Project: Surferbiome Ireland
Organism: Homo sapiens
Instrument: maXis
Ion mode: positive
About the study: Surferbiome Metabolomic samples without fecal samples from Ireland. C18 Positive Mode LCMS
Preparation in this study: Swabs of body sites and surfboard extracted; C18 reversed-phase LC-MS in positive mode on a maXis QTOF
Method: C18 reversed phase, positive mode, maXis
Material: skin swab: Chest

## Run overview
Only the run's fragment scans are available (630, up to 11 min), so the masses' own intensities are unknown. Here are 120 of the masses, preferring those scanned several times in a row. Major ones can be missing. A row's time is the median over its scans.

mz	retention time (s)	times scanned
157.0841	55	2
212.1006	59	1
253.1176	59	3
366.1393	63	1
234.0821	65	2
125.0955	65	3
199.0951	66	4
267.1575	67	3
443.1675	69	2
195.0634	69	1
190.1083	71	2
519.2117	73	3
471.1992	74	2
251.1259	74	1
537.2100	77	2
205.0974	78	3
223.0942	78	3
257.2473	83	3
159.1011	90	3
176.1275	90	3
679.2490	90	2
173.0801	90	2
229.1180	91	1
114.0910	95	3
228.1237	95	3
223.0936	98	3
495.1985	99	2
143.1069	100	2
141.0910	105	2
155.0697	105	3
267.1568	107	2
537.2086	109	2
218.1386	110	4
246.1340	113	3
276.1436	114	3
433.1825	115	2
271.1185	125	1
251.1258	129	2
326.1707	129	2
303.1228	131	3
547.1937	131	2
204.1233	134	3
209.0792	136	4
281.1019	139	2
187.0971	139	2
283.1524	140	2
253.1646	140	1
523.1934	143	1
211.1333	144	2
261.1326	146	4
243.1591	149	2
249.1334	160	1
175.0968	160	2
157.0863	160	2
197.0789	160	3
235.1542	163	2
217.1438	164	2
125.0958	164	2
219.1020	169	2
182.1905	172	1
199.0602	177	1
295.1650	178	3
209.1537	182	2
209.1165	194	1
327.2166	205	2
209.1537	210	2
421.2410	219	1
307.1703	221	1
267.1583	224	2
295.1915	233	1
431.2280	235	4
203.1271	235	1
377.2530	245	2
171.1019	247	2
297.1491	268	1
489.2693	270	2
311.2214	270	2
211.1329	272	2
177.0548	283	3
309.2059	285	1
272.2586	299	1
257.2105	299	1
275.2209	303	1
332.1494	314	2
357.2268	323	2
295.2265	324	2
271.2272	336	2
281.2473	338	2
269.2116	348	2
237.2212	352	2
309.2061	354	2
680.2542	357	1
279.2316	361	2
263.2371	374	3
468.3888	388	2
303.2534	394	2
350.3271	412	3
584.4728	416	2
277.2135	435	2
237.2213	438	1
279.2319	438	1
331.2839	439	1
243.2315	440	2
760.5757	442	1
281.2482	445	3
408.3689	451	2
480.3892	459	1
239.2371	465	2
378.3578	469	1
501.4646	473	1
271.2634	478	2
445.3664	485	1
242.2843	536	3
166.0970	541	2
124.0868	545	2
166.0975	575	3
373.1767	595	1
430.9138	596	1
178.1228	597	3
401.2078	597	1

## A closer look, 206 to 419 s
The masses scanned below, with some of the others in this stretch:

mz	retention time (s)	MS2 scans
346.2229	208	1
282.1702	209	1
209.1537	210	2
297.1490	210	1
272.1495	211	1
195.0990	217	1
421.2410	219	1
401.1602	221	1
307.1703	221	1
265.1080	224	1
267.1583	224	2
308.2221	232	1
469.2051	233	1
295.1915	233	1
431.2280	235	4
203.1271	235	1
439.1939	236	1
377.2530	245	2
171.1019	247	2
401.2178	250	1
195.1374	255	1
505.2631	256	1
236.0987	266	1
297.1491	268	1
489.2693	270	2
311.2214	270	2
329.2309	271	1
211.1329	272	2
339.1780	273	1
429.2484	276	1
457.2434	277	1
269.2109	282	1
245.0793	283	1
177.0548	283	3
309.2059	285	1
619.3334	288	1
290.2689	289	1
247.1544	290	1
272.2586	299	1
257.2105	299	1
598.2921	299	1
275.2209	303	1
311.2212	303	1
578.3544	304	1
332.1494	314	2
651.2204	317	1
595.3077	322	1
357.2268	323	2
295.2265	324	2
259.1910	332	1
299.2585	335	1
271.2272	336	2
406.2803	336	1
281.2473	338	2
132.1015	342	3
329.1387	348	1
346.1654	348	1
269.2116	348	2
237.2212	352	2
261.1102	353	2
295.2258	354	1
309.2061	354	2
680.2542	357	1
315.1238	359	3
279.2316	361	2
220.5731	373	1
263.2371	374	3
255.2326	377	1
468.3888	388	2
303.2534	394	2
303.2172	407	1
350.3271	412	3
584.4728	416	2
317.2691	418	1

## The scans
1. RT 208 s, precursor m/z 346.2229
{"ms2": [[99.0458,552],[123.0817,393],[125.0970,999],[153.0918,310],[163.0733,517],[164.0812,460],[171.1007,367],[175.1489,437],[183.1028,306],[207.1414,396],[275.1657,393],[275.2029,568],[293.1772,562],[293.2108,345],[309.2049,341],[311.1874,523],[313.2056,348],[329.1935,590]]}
Tentative composition C17H32NO6+. The call may need more than this one scan.

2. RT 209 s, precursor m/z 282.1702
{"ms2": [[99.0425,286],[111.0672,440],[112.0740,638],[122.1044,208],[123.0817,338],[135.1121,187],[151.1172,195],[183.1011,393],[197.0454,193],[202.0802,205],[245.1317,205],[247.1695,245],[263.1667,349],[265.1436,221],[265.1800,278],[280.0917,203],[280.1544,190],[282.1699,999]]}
Ion C15H24NO4+, likely [M+H]+ of C15H23NO4; structure open.

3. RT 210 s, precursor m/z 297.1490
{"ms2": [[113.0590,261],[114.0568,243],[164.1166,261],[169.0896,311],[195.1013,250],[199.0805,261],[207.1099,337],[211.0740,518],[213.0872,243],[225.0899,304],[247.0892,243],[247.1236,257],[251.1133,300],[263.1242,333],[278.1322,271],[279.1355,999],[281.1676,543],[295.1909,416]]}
Ion C19H21O3+, likely [M+H]+ of C19H20O3; structure open. Some main peaks are unassigned, so the spectrum may be mixed.

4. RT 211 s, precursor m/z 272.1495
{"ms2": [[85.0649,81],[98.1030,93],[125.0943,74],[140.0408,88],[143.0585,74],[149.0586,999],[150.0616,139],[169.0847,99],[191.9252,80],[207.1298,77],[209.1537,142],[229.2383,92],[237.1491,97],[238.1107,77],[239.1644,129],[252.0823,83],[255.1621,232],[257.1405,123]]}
Composition C13H22NO5+; not identified further. This scan alone may not settle the call.

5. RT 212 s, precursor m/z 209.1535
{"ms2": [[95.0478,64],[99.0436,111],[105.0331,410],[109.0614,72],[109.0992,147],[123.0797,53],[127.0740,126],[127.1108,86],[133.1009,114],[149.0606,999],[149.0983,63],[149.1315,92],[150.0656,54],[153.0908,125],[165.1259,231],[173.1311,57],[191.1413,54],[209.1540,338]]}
Composition C13H21O2+; not identified further. This scan alone may not settle the call.

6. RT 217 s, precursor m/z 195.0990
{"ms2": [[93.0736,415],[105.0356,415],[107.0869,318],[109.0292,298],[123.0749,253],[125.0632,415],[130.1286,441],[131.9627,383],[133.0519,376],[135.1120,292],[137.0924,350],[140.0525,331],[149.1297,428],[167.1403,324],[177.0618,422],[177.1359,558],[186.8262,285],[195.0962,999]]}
No confident match or formula.

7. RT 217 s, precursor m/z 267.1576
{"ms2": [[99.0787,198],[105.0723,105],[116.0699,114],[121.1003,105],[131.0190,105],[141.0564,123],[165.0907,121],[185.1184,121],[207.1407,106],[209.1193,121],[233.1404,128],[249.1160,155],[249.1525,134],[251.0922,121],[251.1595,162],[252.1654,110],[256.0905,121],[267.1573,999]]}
Tentative composition C15H23O4+. This scan alone may not settle the call. Some main peaks are unassigned, so the spectrum may be mixed.

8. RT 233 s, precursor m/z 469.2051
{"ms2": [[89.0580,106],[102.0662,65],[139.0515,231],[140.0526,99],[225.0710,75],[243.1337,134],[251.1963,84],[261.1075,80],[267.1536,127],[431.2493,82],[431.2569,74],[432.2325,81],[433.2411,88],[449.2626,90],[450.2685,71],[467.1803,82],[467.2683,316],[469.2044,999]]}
Tentative composition C21H34NaO10+. Another ion of the same compound would help confirm this.

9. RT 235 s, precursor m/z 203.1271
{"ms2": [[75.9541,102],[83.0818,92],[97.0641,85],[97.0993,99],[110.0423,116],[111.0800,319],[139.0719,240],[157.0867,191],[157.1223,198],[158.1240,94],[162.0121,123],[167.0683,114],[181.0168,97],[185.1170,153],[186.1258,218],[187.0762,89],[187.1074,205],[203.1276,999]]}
Composition C10H19O4+; not identified further. This scan alone may not settle the call.

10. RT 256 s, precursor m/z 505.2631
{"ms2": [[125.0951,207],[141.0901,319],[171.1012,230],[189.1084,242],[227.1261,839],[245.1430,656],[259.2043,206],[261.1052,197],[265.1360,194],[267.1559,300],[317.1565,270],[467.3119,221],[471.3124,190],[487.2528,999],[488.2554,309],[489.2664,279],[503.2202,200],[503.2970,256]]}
Neutral losses: H2O to 487.2528. Candidate ion formulas, none certain: C29H34FN4O3+, score 0.12.

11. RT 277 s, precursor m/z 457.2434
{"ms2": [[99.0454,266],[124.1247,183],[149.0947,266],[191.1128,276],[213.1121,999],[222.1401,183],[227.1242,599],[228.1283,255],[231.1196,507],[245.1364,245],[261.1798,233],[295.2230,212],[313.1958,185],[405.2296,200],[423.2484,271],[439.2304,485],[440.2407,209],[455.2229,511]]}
Neutral losses: H2O to 439.2304.

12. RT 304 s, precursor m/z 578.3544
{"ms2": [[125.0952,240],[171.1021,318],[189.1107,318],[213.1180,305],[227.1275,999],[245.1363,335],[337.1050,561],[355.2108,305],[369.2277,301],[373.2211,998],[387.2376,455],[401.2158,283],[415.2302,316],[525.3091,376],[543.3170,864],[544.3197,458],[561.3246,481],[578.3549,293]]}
Composition C28H52NO11+; not identified further. (p = 0.93).
Fragment ions:
- 578.3549 C28H52NO11+ precursor
- 561.3246 C28H49O11+
- 543.3170 C28H47O10+
- 525.3091 C28H45O9+
- 415.2302 C21H35O8+
- 401.2158 C20H33O8+
- 387.2376 C20H35O7+
- 373.2211 C19H33O7+
- 369.2277 C20H33O6+
- 355.2108 C19H31O6+
- 227.1275 C12H19O4+
- 171.1021 C9H15O3+
- 125.0952 C8H13O+

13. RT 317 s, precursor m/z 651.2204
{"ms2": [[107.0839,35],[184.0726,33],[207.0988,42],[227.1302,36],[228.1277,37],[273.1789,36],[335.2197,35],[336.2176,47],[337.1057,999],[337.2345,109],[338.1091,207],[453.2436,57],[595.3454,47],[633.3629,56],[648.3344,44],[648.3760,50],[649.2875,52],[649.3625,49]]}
Tentative composition C36H36NaO10+. This scan alone may not settle the call. (p = 0.83).
Fragment ions:
- 453.2436 C31H33O3+
- 207.0988 C10H16NaO3+

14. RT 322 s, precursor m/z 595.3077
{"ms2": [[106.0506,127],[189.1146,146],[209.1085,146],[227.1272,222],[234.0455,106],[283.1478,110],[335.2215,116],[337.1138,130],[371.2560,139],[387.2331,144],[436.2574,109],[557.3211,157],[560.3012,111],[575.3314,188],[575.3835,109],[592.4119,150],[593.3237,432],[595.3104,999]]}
Low-mass fragments fit 106.0506 C3H8NO3+.

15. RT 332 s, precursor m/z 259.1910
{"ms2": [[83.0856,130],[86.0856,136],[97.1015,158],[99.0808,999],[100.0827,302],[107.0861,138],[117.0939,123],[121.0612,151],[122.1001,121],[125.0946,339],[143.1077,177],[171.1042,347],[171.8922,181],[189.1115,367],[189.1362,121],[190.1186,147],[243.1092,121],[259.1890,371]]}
Ion C14H27O4+, likely [M+H]+ of C14H26O4; structure open.

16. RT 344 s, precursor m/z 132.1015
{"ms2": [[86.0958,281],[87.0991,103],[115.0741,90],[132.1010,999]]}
Tentative composition C6H14NO2+. This scan alone may not settle the call. (p = 0.70).
Chance of each structure for C6H13NO2 [M+H]+:
- 16% Leucine, CC(C)CC(N)C(=O)O
- 84% none of these
Fragment ions:
- 132.1010 C6H14NO2+ precursor
- 86.0958 C5H12N+

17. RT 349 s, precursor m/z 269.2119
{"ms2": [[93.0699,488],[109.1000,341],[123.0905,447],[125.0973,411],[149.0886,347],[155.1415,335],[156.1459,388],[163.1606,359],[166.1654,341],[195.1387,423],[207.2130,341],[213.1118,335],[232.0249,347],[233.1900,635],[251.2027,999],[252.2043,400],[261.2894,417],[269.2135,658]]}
Neutral losses: 2 H2O to 233.1900. Low-mass fragments fit 93.0699 C7H9+.

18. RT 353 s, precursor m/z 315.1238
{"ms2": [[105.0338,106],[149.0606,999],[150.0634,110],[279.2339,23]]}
[M+H]+ of C18H18O5; probably Diethylene glycol dibenzoate, O=C(OCCOCCOC(=O)c1ccccc1)c1ccccc1 or a near isomer. (p = 0.89).
Chance of each structure for C18H18O5 [M+H]+:
- 43% Diethylene glycol dibenzoate, O=C(OCCOCCOC(=O)c1ccccc1)c1ccccc1
- 57% none of these
Fragment ions:
- 149.0606 C9H9O2+
- 105.0338 C7H5O+

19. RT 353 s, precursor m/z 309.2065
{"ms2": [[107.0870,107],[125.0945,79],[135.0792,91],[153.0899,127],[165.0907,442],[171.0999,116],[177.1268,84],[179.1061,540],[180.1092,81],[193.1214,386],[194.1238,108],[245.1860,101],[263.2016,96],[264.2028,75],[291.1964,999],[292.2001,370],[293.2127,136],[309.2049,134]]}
Tentatively the lipid FA 18:4;O2 (C18H28O4, [M+H]+). (p = 0.57).
Fragment ions:
- 309.2049 C18H29O4+ precursor
- 291.1964 C18H27O3+
- 263.2016 C17H27O2+
- 193.1214 C12H17O2+
- 179.1061 C11H15O2+
- 177.1268 C12H17O+
- 165.0907 C10H13O2+

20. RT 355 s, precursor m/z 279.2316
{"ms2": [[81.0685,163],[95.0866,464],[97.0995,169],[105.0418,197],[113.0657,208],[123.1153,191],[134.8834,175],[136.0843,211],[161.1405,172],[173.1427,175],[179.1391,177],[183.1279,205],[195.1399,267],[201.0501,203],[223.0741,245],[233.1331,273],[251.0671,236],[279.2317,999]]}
Composition C18H31O2+; not identified further. This scan alone may not settle the call. Some main peaks are unassigned, so the spectrum may be mixed.

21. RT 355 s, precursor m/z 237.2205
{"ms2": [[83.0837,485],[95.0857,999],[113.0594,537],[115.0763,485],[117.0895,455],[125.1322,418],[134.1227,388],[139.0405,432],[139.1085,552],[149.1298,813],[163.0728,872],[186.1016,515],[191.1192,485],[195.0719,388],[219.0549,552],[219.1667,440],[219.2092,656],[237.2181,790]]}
Neutral losses: H2O to 219.2092. Low-mass fragments fit 125.1322 C9H17+, 95.0857 C7H11+.

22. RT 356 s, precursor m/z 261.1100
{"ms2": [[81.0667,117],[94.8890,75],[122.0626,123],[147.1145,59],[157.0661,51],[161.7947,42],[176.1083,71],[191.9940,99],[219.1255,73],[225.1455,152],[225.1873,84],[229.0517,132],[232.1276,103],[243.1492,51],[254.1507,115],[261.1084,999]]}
Tentative composition C13H18NaO4+. Another ion of the same compound would help confirm this.

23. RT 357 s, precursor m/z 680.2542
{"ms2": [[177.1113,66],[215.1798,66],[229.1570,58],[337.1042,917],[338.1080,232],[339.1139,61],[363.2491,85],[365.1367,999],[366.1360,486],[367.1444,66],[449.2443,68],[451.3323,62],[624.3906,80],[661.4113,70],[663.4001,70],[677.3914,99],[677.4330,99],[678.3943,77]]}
Candidate ion formulas, none certain: C30H43NNaO15+, score 0.10.

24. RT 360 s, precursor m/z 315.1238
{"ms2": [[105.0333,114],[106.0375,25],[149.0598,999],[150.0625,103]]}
Unknown.

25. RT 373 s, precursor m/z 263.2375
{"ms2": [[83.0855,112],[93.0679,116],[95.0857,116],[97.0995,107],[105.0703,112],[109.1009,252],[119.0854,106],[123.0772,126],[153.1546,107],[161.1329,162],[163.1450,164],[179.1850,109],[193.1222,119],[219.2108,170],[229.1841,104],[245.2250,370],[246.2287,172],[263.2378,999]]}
Composition C18H31O+; not identified further.

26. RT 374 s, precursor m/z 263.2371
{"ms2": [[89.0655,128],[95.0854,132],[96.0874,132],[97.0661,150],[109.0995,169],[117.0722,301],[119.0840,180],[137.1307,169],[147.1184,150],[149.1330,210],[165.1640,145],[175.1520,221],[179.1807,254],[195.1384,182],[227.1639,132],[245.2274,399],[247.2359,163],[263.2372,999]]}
Composition C18H31O+; not identified further. This scan alone may not settle the call.

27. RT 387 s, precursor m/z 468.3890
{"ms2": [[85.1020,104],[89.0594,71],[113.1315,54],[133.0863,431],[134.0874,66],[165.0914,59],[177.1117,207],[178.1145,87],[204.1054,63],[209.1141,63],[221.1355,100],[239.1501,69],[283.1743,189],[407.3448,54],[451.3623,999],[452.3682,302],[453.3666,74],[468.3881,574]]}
Tentatively Hexaethylene glycol monododecyl ether, CCCCCCCCCCCCOCCOCCOCCOCCOCCOCCO or a related isomer (C24H50O7, [M+NH4]+). (p = 0.66). Likely class: Organooxygen compounds.
Fragment ions:
- 468.3881 C24H54NO7+ precursor
- 451.3623 C24H51O7+
- 283.1743 C12H27O7+
- 239.1501 C10H23O6+
- 165.0914 C10H13O2+
- 113.1315 C8H17+
- 85.1020 C6H13+

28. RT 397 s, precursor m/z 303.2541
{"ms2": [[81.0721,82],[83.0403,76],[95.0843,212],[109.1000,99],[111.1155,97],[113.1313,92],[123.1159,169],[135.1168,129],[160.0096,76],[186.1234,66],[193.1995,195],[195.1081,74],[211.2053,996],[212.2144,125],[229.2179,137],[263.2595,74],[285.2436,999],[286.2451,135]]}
Tentatively the lipid MG 14:0 (C17H34O4, [M+H]+). This scan alone may not settle the call. (p = 0.67).
Fragment ions:
- 285.2436 C17H33O3+
- 211.2053 C14H27O+
- 135.1168 C10H15+
- 123.1159 C9H15+

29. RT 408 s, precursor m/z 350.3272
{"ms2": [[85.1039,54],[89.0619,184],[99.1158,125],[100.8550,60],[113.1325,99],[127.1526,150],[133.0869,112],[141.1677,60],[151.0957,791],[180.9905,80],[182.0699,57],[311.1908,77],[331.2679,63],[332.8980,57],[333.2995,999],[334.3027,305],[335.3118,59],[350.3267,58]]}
Tentatively 2-[2-(2-tridecoxyethoxy)ethoxy]ethanol, CCCCCCCCCCCCCOCCOCCOCCO or a related isomer (C19H40O4, [M+NH4]+). (p = 0.69). Likely class: Organooxygen compounds.
Fragment ions:
- 350.3267 C19H44NO4+ precursor
- 333.2995 C19H41O4+
- 151.0957 C6H15O4+
- 113.1325 C8H17+
- 99.1158 C7H15+

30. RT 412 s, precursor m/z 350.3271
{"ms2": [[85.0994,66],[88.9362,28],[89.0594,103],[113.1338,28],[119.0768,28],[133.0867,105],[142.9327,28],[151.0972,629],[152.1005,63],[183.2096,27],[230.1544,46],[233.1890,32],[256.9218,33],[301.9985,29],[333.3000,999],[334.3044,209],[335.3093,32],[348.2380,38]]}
Tentatively 2-[2-(2-tridecoxyethoxy)ethoxy]ethanol, CCCCCCCCCCCCCOCCOCCOCCO or a related isomer (C19H40O4, [M+NH4]+). This scan alone may not settle the call. (p = 0.62).
Fragment ions:
- 333.3000 C19H41O4+
- 151.0972 C6H15O4+

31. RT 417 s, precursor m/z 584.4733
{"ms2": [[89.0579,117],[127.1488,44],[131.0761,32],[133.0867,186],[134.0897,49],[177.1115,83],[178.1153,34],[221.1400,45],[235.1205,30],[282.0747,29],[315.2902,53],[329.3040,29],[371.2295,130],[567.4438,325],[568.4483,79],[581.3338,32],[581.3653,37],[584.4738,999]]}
[M+NH4]+ of C30H62O9; probably CCCCCCCCCCCCCCOCCOCCOCCOCCOCCOCCOCCOCCO or a near isomer. (p = 0.70).
Fragment ions:
- 584.4738 C30H66NO9+ precursor
- 567.4438 C30H63O9+
- 371.2295 C16H35O9+
- 315.2902 C19H39O3+
- 221.1400 C13H19NO2+•
- 177.1115 C8H17O4+
- 133.0867 C6H13O3+
- 127.1488 C9H19+

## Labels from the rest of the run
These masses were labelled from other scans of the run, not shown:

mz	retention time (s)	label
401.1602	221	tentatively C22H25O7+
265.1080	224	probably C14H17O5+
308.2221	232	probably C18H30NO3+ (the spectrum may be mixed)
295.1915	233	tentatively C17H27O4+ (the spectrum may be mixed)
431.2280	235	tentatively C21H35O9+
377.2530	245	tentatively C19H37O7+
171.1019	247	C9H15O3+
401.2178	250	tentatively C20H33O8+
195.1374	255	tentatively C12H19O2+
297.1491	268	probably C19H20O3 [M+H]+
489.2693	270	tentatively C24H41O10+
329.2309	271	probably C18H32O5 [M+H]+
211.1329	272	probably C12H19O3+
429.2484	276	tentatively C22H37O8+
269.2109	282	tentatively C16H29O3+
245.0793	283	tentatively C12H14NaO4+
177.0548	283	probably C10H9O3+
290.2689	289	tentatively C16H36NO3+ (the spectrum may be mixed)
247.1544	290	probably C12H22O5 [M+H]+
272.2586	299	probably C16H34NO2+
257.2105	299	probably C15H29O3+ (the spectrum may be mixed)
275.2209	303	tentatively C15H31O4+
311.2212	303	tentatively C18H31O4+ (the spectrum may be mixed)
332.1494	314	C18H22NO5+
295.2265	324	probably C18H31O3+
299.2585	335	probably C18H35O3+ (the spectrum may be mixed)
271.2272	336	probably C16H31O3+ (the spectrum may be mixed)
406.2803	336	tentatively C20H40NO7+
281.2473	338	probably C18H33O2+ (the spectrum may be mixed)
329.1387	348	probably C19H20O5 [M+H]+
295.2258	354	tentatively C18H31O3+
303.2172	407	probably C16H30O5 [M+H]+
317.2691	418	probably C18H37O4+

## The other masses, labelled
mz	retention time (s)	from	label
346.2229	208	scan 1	tentatively C17H32NO6+
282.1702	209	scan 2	probably C15H23NO4 [M+H]+
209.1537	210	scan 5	probably C13H21O2+
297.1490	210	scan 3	probably C19H20O3 [M+H]+ (the spectrum may be mixed)
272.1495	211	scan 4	probably C13H22NO5+
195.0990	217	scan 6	unknown
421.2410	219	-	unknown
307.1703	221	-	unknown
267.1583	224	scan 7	tentatively C15H23O4+ (the spectrum may be mixed)
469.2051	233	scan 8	tentatively C21H34NaO10+
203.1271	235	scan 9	probably C10H19O4+
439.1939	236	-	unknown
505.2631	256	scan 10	unknown
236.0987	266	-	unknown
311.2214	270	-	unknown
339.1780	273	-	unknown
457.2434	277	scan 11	unknown
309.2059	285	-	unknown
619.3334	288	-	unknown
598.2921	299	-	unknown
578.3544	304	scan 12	C28H52NO11+
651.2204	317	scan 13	tentatively C36H36NaO10+
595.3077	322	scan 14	unknown
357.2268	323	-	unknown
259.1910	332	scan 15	probably C14H26O4 [M+H]+
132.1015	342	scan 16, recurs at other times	tentatively C6H14NO2+ (perhaps background, or a peak's tail)
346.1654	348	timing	probably [M+NH4]+ of the molecule that gives 329.1387 (C19H20O5)
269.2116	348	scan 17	unknown
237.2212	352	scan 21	unknown
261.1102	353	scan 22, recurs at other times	tentatively C13H18NaO4+ (perhaps background, or a peak's tail)
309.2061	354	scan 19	tentatively FA 18:4;O2, C18H28O4 [M+H]+
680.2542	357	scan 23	unknown
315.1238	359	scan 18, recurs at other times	likely Diethylene glycol dibenzoate or an isomer, C18H18O5 [M+H]+, usually a lab contaminant (perhaps background, or a peak's tail)
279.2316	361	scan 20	probably C18H31O2+ (the spectrum may be mixed)
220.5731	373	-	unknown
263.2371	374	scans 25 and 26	probably C18H31O+
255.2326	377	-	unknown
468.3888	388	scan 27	tentatively Hexaethylene glycol monododecyl ether or an isomer, C24H50O7 [M+NH4]+, usually a lab contaminant
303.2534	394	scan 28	tentatively MG 14:0, C17H34O4 [M+H]+
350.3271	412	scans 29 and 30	tentatively 2-[2-(2-tridecoxyethoxy)ethoxy]ethanol or an isomer, C19H40O4 [M+NH4]+, usually a lab contaminant
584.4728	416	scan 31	likely CCCCCCCCCCCCCCOCCOCCOCCOCCOCCOCCOCCOCCO or an isomer, C30H62O9 [M+NH4]+, usually a lab contaminant

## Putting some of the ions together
- At 348 s, 2 masses probably come from one molecule, C19H20O5: 329.1387 [M+H]+ and 346.1654 [M+NH4]+.